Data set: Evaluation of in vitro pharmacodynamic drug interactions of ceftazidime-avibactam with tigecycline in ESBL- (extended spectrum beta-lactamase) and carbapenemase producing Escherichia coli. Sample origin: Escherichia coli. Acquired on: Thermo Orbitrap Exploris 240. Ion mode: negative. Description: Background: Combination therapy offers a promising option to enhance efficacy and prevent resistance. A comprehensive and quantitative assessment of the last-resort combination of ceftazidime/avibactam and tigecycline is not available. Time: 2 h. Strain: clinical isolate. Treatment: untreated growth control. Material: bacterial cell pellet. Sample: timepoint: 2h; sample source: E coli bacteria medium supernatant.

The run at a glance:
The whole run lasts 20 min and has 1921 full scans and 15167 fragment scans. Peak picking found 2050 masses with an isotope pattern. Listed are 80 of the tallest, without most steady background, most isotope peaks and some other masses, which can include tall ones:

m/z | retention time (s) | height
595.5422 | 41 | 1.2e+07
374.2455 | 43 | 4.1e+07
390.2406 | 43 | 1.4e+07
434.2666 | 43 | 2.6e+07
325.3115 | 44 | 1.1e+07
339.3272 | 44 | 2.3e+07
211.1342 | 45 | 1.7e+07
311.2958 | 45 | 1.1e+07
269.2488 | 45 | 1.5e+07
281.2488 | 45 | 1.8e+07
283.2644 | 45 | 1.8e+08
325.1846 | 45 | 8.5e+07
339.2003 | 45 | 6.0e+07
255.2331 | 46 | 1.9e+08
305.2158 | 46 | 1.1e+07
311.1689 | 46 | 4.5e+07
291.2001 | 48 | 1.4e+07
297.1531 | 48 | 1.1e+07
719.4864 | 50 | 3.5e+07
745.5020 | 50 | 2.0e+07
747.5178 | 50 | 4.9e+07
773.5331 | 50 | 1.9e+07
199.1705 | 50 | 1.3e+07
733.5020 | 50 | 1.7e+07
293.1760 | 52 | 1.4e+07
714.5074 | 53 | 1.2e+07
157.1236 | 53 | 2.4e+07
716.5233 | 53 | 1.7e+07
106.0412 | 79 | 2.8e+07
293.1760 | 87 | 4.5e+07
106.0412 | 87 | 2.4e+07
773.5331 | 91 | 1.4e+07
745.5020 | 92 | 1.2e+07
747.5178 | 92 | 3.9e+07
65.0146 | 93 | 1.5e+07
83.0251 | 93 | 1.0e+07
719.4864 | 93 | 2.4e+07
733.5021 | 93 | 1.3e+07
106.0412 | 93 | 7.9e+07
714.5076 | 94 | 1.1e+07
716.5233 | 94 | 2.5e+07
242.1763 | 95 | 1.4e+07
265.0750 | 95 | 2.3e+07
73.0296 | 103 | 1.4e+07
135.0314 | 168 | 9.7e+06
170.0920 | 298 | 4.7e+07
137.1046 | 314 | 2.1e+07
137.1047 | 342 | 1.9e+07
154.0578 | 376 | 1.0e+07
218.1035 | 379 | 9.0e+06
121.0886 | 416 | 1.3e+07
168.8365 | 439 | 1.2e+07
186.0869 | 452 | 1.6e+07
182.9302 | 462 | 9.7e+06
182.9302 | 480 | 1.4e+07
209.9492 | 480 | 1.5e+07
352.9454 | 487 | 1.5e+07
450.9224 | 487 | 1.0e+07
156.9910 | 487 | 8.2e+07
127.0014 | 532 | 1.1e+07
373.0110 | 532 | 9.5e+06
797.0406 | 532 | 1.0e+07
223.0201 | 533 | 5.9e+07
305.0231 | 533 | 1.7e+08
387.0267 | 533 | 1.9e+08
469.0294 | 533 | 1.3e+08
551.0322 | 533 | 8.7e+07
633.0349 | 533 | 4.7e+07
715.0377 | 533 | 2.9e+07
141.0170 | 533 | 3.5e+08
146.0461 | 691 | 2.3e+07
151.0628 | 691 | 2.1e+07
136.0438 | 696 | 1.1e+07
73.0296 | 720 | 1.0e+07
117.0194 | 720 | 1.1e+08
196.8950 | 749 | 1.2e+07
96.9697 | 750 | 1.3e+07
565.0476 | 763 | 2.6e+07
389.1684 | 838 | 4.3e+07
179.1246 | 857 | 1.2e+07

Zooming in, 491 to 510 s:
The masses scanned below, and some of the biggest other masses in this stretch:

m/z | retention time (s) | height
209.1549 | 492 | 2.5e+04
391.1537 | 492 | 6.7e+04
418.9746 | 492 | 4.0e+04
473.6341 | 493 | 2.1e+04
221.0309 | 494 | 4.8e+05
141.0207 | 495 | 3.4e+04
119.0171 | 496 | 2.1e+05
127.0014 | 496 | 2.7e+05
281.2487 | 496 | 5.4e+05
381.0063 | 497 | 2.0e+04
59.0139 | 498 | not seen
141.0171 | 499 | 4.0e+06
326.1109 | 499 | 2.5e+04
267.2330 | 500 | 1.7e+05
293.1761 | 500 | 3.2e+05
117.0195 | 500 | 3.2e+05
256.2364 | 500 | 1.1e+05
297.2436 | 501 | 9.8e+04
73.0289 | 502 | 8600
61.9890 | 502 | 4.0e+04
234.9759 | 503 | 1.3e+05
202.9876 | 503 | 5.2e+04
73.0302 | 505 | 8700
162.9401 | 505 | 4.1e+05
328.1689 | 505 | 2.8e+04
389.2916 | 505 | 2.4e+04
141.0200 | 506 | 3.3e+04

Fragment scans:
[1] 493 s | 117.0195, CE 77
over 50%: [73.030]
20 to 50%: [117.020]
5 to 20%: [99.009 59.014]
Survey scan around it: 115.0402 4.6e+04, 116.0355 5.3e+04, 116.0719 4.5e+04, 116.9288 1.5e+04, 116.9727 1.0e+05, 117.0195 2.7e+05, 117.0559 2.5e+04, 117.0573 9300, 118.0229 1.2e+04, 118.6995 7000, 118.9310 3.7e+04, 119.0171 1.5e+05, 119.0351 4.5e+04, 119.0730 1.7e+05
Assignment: Likely Succinic acid, O=C(O)CCC(=O)O (C4H6O4, [M-H]-).
Peak assignments: m/z 59.014 C2H3O2- acetate or sugar cross-ring ion | m/z 73.030 C3H5O2- (loss of CO2) | m/z 99.009 C4H3O3- (loss of H2O) | m/z 117.020 C4H5O4- precursor
Ranked candidates for C4H6O4 [M-H]-: 78% Succinic acid, O=C(O)CCC(=O)O | 22% other

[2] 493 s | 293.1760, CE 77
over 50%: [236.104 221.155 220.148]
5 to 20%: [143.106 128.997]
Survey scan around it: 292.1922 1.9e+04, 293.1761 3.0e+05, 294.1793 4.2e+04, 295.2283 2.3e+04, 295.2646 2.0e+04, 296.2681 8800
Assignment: Composition C17H25O4-; not identified further. A better scan would help confirm this.

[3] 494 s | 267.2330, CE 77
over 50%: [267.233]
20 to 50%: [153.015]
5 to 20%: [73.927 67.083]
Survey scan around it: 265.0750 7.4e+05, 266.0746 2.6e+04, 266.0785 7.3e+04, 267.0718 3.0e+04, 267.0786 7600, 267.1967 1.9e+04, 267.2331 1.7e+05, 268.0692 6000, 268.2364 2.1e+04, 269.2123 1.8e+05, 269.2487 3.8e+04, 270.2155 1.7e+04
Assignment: Tentative composition C17H31O2-.

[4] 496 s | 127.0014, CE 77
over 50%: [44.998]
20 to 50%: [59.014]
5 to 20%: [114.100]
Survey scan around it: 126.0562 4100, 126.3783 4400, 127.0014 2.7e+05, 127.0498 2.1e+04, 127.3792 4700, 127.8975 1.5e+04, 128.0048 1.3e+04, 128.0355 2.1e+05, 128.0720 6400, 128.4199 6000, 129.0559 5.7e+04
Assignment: Likely salt cluster ion: C3H4O4Na-. A better scan would help confirm this.

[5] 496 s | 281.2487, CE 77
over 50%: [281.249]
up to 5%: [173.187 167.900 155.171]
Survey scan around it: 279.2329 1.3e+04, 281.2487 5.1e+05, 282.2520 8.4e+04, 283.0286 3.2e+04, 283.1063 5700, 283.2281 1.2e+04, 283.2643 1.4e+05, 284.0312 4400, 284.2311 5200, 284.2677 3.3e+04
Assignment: Composition C18H33O2-; not identified further.

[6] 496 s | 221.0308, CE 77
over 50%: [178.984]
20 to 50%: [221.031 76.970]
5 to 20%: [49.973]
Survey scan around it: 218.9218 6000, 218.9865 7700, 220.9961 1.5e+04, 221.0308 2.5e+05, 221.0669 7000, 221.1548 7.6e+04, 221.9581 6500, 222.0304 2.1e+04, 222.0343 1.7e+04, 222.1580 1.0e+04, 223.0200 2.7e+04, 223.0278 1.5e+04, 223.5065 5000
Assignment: Reads as inorganic or metal-containing ion. A better scan would help confirm this.

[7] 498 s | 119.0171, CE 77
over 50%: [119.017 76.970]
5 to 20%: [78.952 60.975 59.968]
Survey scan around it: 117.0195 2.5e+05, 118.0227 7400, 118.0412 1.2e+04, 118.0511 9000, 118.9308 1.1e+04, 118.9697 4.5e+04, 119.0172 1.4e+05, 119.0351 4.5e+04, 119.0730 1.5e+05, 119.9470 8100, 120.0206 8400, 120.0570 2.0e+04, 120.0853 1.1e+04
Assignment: Tentative composition C4H7O2S-. Class: Sulfonyls. The spectrum may be mixed.
Peak assignments: m/z 60.975 CHOS- (loss of C3H6O) | m/z 76.970 CHO2S- (loss of C3H6) | m/z 119.017 C4H7O2S- precursor

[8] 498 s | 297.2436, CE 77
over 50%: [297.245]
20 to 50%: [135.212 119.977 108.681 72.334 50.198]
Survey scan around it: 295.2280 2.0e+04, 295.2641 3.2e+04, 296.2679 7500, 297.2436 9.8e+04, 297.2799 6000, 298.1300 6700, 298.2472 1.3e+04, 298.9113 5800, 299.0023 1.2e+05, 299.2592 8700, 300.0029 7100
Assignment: Composition C18H33O3-; not identified further. A better scan would help confirm this. Some main peaks are unassigned, so the spectrum may be mixed.

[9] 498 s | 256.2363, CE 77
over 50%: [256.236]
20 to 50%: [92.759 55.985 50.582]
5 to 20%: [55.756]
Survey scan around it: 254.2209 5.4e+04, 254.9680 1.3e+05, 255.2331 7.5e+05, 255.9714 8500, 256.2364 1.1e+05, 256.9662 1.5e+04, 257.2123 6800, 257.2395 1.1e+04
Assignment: Tentative composition C16H31O2-. The selected precursor is its M+1 isotope peak.

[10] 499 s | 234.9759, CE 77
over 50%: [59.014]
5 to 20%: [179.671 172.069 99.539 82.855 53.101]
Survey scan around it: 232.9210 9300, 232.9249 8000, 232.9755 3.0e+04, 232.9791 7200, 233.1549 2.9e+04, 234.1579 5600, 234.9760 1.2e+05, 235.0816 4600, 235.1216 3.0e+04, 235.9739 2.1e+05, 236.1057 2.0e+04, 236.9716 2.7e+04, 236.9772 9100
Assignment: Reads as inorganic or metal-containing ion. A better scan would help confirm this.

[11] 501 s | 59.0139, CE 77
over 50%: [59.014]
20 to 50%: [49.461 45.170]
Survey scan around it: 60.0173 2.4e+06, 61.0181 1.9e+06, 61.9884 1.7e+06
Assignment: Composition C2H3O2-; not identified further. A better scan would help confirm this.

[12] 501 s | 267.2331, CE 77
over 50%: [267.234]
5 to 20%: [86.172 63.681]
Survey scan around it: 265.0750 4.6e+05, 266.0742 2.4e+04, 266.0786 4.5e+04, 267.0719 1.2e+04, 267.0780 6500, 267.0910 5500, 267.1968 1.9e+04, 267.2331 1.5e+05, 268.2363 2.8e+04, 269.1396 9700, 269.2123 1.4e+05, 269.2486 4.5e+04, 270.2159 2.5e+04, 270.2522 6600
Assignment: Tentative composition C17H31O2-. A better scan would help confirm this.

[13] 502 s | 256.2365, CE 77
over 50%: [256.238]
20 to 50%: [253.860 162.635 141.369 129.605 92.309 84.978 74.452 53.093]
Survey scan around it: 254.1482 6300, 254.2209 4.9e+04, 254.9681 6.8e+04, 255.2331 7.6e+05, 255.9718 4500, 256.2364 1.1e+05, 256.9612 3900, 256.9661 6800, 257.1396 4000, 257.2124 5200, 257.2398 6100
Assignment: Tentative composition C16H31O2-. The selected precursor is its M+1 isotope peak.

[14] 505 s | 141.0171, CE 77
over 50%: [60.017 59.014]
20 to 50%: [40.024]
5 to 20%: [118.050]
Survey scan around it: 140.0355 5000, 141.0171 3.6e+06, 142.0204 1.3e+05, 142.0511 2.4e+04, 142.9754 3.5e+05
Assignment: Tentative composition C4H6NaO4-. Another ion of the same compound would help confirm this. Some main peaks are unassigned, so the spectrum may be mixed.

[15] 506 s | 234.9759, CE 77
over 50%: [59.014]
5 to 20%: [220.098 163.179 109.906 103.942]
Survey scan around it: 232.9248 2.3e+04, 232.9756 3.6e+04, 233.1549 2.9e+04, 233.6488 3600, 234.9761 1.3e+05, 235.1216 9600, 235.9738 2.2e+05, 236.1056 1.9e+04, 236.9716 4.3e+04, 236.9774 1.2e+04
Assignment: Reads as inorganic or metal-containing ion. A better scan would help confirm this.

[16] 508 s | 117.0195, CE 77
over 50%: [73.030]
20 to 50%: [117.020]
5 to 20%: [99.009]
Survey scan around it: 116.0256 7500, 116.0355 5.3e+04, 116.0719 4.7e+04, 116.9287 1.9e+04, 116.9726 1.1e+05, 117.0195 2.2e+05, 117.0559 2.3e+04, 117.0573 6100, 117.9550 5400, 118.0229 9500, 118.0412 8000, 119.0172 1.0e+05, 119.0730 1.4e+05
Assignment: Tentatively Succinic acid, O=C(O)CCC(=O)O (C4H6O4, [M-H]-).
Peak assignments: m/z 73.030 C3H5O2- (loss of CO2) | m/z 99.009 C4H3O3- (loss of H2O) | m/z 117.020 C4H5O4- precursor
Ranked candidates for C4H6O4 [M-H]-: 50% Succinic acid, O=C(O)CCC(=O)O | 50% other

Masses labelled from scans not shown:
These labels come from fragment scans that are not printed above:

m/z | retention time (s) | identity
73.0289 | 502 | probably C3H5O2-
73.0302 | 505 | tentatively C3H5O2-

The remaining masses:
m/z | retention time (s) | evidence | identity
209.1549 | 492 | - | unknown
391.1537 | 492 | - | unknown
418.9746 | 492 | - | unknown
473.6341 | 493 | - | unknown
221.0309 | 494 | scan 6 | probably an inorganic or metal-containing ion
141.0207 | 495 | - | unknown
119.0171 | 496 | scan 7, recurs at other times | tentatively C4H7O2S- (the spectrum may be mixed) (perhaps background, or a peak's tail)
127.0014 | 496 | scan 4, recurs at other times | probably a salt cluster ion (perhaps background, or a peak's tail)
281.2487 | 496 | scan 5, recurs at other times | probably C18H33O2- (perhaps background, or a peak's tail)
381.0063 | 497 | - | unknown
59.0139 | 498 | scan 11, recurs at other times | probably C2H3O2- (not in the survey scan, so doubtful) (perhaps background, or a peak's tail)
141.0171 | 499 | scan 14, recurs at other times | tentatively C4H6NaO4- (the spectrum may be mixed) (perhaps background, or a peak's tail)
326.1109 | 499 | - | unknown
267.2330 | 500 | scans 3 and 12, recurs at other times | tentatively C17H31O2- (perhaps background, or a peak's tail)
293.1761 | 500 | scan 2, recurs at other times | probably C17H25O4- (perhaps background, or a peak's tail)
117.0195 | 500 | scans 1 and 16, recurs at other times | likely Succinic acid, C4H6O4 [M-H]- (perhaps background, or a peak's tail)
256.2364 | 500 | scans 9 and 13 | perhaps an isotope peak of C16H31O2-
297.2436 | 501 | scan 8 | probably C18H33O3- (the spectrum may be mixed)
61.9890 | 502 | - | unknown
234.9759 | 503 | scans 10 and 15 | probably an inorganic or metal-containing ion
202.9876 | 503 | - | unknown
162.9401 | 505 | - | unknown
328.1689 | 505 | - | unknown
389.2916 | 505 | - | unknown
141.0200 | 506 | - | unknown